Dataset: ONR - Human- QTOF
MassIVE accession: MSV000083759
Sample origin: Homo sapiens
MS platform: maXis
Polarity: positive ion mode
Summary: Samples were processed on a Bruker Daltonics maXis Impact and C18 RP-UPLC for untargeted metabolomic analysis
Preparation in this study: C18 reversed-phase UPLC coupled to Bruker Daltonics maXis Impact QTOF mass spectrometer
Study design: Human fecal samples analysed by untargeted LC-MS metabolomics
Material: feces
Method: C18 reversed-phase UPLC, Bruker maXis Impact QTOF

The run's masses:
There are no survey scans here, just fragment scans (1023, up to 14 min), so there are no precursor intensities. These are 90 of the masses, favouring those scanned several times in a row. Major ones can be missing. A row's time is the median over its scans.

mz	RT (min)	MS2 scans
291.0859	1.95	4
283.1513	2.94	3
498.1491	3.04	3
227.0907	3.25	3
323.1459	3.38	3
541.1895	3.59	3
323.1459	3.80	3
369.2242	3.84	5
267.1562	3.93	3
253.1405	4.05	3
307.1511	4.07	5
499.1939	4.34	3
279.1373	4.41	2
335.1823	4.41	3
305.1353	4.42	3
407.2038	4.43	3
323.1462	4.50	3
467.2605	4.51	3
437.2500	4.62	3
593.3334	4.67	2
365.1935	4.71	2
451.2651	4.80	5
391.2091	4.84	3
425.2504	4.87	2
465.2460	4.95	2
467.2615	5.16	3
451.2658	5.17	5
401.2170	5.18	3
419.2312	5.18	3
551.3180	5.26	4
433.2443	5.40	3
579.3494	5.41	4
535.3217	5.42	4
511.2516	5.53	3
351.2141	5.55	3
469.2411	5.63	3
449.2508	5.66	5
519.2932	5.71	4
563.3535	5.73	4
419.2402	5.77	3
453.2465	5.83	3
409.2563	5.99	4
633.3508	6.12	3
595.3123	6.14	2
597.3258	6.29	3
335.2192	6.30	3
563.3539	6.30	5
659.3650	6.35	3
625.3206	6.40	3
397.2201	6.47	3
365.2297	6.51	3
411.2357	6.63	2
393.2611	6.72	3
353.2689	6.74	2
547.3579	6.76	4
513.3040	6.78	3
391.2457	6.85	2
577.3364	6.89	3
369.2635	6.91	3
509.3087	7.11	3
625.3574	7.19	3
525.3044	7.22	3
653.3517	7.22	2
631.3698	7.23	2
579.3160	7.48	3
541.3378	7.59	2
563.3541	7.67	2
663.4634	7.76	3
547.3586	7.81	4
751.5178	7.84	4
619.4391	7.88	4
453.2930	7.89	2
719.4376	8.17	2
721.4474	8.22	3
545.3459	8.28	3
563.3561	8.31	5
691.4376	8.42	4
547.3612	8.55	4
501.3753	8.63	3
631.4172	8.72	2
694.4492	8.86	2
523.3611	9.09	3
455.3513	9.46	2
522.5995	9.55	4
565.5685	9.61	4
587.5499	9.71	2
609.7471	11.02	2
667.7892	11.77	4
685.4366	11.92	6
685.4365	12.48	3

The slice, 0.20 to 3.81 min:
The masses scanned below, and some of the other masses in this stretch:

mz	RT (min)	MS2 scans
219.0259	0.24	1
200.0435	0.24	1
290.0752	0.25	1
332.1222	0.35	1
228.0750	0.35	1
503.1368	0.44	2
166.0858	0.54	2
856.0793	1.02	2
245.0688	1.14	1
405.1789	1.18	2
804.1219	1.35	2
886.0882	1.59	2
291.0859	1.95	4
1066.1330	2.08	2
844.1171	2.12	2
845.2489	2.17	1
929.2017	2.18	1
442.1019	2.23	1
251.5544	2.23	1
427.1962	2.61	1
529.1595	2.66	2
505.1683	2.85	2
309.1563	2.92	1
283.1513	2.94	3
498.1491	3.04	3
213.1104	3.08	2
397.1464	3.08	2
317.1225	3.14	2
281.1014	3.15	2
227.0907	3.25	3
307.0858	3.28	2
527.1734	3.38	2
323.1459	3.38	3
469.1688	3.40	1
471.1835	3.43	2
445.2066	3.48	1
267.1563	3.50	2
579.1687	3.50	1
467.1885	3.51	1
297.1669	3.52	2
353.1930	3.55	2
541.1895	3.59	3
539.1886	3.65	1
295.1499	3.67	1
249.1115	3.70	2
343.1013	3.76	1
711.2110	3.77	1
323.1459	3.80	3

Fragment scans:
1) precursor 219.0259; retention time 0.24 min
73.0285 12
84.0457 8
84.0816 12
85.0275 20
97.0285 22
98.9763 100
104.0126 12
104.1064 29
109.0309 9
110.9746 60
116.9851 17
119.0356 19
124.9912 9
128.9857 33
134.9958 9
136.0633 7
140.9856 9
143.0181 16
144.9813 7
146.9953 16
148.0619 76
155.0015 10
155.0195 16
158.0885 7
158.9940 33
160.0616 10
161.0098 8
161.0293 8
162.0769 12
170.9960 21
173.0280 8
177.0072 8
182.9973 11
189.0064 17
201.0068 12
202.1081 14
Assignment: Low-mass fragments fit 97.0285 C5H5O2+, 73.0285 C3H5O2+.

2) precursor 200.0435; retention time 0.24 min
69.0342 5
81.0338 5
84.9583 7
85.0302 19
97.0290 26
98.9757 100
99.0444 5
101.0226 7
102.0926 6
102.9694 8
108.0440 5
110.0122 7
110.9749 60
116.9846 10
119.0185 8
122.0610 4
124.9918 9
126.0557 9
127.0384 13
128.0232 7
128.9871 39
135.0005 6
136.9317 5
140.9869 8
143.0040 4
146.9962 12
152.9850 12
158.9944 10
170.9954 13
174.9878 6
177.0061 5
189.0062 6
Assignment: Likely calcium adduct ion: CaC4H13N2O3Na+.

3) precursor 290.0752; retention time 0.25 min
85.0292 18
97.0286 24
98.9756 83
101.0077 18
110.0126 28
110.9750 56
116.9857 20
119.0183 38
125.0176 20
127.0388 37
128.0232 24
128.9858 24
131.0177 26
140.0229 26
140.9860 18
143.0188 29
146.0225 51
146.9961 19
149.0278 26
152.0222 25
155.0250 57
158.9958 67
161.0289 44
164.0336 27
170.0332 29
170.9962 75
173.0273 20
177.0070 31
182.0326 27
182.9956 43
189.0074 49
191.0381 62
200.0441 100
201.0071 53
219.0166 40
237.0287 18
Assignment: Mass differences fit C6H10O5 to 128.0232, C6H12O6 to 110.0126. Low-mass fragments fit 127.0388 C6H7O3+, 97.0286 C5H5O2+.

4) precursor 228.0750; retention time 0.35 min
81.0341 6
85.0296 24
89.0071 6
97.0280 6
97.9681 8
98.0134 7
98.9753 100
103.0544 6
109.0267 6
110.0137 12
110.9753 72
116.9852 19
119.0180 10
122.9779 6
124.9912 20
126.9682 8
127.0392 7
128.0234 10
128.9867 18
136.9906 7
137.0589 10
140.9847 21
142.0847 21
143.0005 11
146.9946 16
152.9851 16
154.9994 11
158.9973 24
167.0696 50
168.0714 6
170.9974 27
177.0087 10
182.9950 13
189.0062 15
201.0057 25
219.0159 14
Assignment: Likely calcium adduct ion: CaC5H18NO6+.

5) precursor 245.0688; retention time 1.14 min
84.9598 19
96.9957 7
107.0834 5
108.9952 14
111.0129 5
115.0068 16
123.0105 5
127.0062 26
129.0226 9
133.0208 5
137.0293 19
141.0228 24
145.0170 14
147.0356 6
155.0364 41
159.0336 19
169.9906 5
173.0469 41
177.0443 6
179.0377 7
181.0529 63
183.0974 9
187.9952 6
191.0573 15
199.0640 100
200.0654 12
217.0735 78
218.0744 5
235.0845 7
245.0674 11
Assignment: Mass differences fit CO to 217.0735, CH2O2 to 199.0640, CH2O2 + H2O to 181.0529.

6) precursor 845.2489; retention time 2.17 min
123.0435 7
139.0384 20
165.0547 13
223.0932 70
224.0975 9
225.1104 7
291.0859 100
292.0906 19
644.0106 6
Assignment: Tentative composition C40H45O20+. A better scan would help confirm this.
Peak assignments: 291.0859 C15H15O6+; 165.0547 C9H9O3+; 139.0384 C7H7O3+; 123.0435 C7H7O2+

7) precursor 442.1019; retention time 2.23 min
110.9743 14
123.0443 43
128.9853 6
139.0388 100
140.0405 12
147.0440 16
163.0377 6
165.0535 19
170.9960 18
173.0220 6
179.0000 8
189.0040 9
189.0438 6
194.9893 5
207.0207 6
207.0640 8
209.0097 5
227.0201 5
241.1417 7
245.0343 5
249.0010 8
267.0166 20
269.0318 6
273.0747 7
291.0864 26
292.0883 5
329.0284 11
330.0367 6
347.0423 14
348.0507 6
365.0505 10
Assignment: Low-mass fragments fit 139.0388 C7H7O3+, 123.0443 C7H7O2+.

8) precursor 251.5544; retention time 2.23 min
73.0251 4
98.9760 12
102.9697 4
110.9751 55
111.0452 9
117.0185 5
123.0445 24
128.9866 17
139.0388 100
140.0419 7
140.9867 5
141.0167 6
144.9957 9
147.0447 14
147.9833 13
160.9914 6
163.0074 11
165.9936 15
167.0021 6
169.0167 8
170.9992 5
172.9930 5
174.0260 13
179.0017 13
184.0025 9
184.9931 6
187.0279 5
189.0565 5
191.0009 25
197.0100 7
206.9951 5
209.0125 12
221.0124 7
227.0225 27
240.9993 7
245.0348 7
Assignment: Unknown.

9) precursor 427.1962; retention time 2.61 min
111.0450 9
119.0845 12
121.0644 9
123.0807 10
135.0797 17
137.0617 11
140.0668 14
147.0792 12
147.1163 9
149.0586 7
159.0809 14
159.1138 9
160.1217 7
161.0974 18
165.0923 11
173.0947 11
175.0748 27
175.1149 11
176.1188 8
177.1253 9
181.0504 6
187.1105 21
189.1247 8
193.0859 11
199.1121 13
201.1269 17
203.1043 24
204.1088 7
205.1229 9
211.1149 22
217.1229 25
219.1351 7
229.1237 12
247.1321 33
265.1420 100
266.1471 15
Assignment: C21H31O9+; most likely C21H30O9 as [M+H]+. No structure assigned.
Peak assignments: 265.1420 C15H21O4+; 247.1321 C15H19O3+; 217.1229 C14H17O2+; 205.1229 C13H17O2+; 201.1269 C14H17O+; 199.1121 C14H15O+; 193.0859 C11H13O3+; 187.1105 C13H15O+; 175.0748 C11H11O2+; 159.0809 C11H11O+; 149.0586 C9H9O2+; 147.1163 C11H15+; 147.0792 C10H11O+; 135.0797 C9H11O+; 123.0807 C8H11O+; 121.0644 C8H9O+; 119.0845 C9H11+

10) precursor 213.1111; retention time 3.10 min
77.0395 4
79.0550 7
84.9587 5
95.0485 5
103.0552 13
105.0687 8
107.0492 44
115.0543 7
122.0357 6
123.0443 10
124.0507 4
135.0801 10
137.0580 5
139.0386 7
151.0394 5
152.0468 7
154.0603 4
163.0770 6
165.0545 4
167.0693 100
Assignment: C11H17O4+; most likely C11H16O4 as [M+H]+. No structure assigned. Likely class: Phenols.
Peak assignments: 167.0693 C9H11O3+ (loss of C2H6O); 165.0545 C9H9O3+; 151.0394 C8H7O3+; 139.0386 C7H7O3+ (loss of C4H10O); 135.0801 C9H11O+ (loss of C2H6O3); 123.0443 C7H7O2+ (loss of C4H10O2); 115.0543 C9H7+; 107.0492 C7H7O+; 105.0687 C8H9+; 95.0485 C6H7O+; 79.0550 C6H7+

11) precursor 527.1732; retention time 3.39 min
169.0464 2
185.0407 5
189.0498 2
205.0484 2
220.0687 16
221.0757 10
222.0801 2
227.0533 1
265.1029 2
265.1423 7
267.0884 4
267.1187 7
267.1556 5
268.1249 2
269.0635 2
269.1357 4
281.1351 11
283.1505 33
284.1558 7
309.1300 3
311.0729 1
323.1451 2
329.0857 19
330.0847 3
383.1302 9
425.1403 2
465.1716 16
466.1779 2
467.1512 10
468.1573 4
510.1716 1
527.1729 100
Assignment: C22H32NaO13+; most likely C22H32O13 as [M+Na]+. No structure assigned.
Peak assignments: 527.1729 precursor; 467.1512 C20H28NaO11+ (loss of C2H4O2); 465.1716 C21H30NaO10+ (loss of CH2O3); 425.1403 C18H26NaO10+; 383.1302 C16H24NaO9+; 329.0857 C14H17O9+; 323.1451 C15H24NaO6+; 311.0729 C12H16NaO8+; 309.1300 C14H22NaO6+; 283.1505 C13H24NaO5+; 281.1351 C13H22NaO5+; 269.1357 C12H22NaO5+; 269.0635 C10H14NaO7+; 267.1556 C13H24NaO4+; 267.1187 C12H20NaO5+; 265.1423 C15H21O4+; 227.0533 C8H12NaO6+; 205.0484 C11H9O4+; 185.0407 C6H10NaO5+; 169.0464 C6H10NaO4+
Ranked candidates for C22H32O13 [M+Na]+: COc1cc(CC(O)CO)ccc1OC1OC(COC(=O)CC(C)(O)CC(=O)O)C(O)C(O)C1O (in silico) (10%); not listed (90%)

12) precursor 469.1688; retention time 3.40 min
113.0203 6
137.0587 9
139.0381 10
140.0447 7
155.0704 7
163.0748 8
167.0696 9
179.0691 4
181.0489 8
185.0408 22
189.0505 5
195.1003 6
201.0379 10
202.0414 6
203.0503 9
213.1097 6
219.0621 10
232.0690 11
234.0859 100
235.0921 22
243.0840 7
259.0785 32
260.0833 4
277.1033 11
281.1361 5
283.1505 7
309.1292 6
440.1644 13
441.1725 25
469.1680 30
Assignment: C20H30NaO11+; most likely C20H30O11 as [M+Na]+. No structure assigned.
Peak assignments: 469.1680 precursor; 441.1725 C19H30NaO10+ (loss of CO); 440.1644 C19H29NaO10+•; 309.1292 C14H22NaO6+; 283.1505 C13H24NaO5+; 281.1361 C13H22NaO5+; 277.1033 C13H18NaO5+; 259.0785 C9H16NaO7+; 243.0840 C9H16NaO6+; 234.0859 C11H15NaO4+•; 219.0621 C10H12NaO4+; 213.1097 C9H18NaO4+; 195.1003 C11H15O3+; 185.0408 C6H10NaO5+; 181.0489 C9H9O4+; 179.0691 C10H11O3+; 167.0696 C9H11O3+; 163.0748 C10H11O2+; 155.0704 C8H11O3+; 139.0381 C7H7O3+; 137.0587 C8H9O2+; 113.0203 C3H6NaO3+
Ranked candidates for C20H30O11 [M+Na]+: COc1cc(C=CCO)cc(OC)c1OC(CO)COC1OC(CO)C(O)C(O)C1O (41%); not listed (59%)

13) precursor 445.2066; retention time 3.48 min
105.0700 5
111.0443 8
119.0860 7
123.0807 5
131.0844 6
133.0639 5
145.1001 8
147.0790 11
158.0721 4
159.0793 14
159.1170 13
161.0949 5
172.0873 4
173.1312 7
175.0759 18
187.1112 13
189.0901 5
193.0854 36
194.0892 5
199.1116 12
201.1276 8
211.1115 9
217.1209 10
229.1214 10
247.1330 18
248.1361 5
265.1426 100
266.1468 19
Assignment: [M+H]+ of C21H32O10; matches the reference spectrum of C(O)C1OC(OC2CC3(C)COC(C)(C2)C3(O)C=CC(C)=CC(=O)O)C(O)C(O)C1O. A positional isomer or stereoisomer could give the same spectrum. (Prenol lipids).
Peak assignments: 265.1426 C15H21O4+; 247.1330 C15H19O3+; 229.1214 C15H17O2+; 217.1209 C14H17O2+; 211.1115 C15H15O+; 201.1276 C14H17O+; 199.1116 C14H15O+; 193.0854 C11H13O3+; 189.0901 C12H13O2+; 187.1112 C13H15O+; 175.0759 C11H11O2+; 173.1312 C13H17+; 161.0949 C11H13O+; 159.1170 C12H15+; 159.0793 C11H11O+; 145.1001 C11H13+; 133.0639 C9H9O+; 131.0844 C10H11+; 123.0807 C8H11O+; 119.0860 C9H11+; 111.0443 C6H7O2+; 105.0700 C8H9+

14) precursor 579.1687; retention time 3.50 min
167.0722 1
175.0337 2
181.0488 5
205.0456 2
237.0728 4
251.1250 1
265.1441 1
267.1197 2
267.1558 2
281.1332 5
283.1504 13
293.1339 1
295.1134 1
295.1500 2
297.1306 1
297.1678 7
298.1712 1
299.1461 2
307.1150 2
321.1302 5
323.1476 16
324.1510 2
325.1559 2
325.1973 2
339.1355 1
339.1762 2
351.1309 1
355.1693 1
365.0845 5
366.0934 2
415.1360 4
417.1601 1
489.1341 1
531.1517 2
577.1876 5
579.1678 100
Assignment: C25H32NaO14+; most likely C25H32O14 as [M+Na]+. No structure assigned. Likely class: Tannins.
Peak assignments: 579.1678 precursor; 489.1341 C22H26NaO11+ (loss of C3H6O3); 323.1476 C17H23O6+; 321.1302 C15H22NaO6+; 307.1150 C14H20NaO6+; 299.1461 C13H24NaO6+; 297.1306 C13H22NaO6+; 295.1500 C14H24NaO5+; 295.1134 C13H20NaO6+; 283.1504 C13H24NaO5+; 281.1332 C22H17+; 267.1558 C13H24NaO4+; 267.1197 C12H20NaO5+; 265.1441 C15H21O4+; 251.1250 C12H20NaO4+; 237.0728 C10H14NaO5+; 181.0488 C9H9O4+
Ranked candidates for C25H32O14 [M+Na]+: COc1cc(C(O)C(O)CO)ccc1OC1OC(COC(=O)c2cc(OC)c(O)c(OC)c2)C(O)C(O)C1O (in silico) (18%); not listed (82%)

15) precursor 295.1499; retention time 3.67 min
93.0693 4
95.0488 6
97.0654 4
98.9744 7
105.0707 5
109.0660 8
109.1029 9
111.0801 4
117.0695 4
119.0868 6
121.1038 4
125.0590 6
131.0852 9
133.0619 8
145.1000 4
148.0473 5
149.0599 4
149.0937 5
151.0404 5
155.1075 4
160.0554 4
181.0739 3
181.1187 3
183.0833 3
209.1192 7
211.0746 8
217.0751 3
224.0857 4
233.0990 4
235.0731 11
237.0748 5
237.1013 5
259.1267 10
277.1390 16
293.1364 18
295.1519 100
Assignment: Mass differences fit H2O to 277.1390. Low-mass fragments fit 131.0852 C10H11+, 117.0695 C9H9+, 111.0801 C7H11O+, 97.0654 C6H9O+, 95.0488 C6H7O+, 93.0693 C7H9+.

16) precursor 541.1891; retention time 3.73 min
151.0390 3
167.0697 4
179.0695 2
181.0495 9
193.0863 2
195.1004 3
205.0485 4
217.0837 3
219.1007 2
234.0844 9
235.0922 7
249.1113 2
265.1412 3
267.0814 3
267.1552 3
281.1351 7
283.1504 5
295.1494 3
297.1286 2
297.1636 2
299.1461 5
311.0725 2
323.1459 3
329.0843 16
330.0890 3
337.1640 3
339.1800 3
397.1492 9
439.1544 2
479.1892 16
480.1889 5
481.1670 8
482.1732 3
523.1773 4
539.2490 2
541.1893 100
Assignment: C23H34NaO13+; most likely C23H34O13 as [M+Na]+. No structure assigned. Likely class: Saccharolipids.
Peak assignments: 541.1893 precursor; 523.1773 C23H32NaO12+ (loss of H2O); 481.1670 C21H30NaO11+ (loss of C2H4O2); 479.1892 C22H32NaO10+ (loss of CH2O3); 397.1492 C19H25O9+; 339.1800 C18H27O6+; 337.1640 C18H25O6+; 329.0843 C12H18NaO9+; 323.1459 C15H24NaO6+; 311.0725 C12H16NaO8+; 299.1461 C13H24NaO6+; 297.1636 C23H21+; 283.1504 C13H24NaO5+; 281.1351 C13H22NaO5+; 267.1552 C13H24NaO4+; 265.1412 C13H22NaO4+; 249.1113 C14H17O4+; 219.1007 C13H15O3+; 217.0837 C11H14NaO3+; 205.0485 C11H9O4+; 195.1004 C11H15O3+; 193.0863 C11H13O3+; 181.0495 C9H9O4+; 179.0695 C10H11O3+; 167.0697 C9H11O3+; 151.0390 C8H7O3+

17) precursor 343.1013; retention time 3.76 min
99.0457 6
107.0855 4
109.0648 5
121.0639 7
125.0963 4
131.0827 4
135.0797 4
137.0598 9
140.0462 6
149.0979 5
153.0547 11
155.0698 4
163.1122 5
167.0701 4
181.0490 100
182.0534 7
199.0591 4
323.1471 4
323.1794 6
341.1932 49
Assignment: Ion formula C15H19O9+; adduct and structure open.
Peak assignments: 199.0591 C9H11O5+; 181.0490 C9H9O4+; 167.0701 C9H11O3+; 163.1122 C11H15O+; 155.0698 C8H11O3+; 153.0547 C8H9O3+; 137.0598 C8H9O2+; 135.0797 C9H11O+; 125.0963 C8H13O+; 121.0639 C8H9O+; 109.0648 C7H9O+; 107.0855 C8H11+

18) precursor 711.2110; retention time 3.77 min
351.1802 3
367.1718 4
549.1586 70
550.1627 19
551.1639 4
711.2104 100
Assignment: C30H40NaO18+; most likely C30H40O18 as [M+Na]+. No structure assigned. Likely class: Tannins.
Peak assignments: 711.2104 precursor; 367.1718 C17H28NaO7+; 351.1802 C19H27O6+
Ranked candidates for C30H40O18 [M+Na]+: COc1cc(OC2OC(COC(=O)c3cc(OC)c(OC4OC(CO)C(O)C(O)C4O)c(OC)c3)C(O)C(O)C2O)cc(OC)c1OC (in silico) (13%); COc1cc(C(=O)OCC2OC(Oc3c(OC)cc(CO)cc3OC)C(O)C(O)C2O)cc(OC)c1OC1OC(CO)C(O)C(O)C1O (in silico) (10%); not listed (77%)

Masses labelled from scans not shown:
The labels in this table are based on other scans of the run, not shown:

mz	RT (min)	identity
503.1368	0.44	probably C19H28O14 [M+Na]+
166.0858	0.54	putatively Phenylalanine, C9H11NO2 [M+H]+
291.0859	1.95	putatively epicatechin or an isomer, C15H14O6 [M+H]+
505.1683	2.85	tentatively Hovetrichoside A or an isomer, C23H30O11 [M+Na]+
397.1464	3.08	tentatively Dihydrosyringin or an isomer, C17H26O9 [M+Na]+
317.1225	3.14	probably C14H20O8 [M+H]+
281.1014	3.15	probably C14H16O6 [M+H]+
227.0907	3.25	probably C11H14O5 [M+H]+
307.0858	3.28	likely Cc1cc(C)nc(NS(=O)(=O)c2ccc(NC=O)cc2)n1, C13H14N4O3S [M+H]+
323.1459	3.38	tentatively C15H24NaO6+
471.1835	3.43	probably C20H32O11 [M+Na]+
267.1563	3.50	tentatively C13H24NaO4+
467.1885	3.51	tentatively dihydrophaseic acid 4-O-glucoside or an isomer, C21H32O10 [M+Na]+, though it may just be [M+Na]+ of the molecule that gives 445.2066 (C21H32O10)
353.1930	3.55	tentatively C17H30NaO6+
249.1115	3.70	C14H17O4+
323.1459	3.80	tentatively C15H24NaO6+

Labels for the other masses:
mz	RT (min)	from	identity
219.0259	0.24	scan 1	unassigned
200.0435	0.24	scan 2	probably a calcium adduct ion
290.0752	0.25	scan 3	unassigned
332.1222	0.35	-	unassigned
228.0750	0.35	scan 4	probably a calcium adduct ion
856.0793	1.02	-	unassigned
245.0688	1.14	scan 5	unassigned
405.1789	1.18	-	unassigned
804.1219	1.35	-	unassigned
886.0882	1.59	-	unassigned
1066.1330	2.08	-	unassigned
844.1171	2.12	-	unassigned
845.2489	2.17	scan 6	tentatively C40H45O20+
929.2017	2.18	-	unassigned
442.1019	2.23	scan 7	unassigned
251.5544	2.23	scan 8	unassigned
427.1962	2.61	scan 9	probably C21H30O9 [M+H]+
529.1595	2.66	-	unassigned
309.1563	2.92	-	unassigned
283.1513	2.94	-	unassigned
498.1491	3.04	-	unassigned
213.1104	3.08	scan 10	probably C11H16O4 [M+H]+
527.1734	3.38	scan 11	probably C22H32O13 [M+Na]+
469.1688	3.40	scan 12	probably C20H30O11 [M+Na]+
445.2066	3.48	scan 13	putatively CC(C=CC1(O)C2(C)COC1(C)CC(OC1OC(CO)C(O)C(O)C1O)C2)=CC(=O)O or an isomer, C21H32O10 [M+H]+
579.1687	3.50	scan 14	probably C25H32O14 [M+Na]+
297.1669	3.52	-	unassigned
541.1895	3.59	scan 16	probably C23H34O13 [M+Na]+
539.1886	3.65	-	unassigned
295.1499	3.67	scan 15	unassigned
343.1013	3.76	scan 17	C15H19O9+
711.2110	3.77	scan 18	probably C30H40O18 [M+Na]+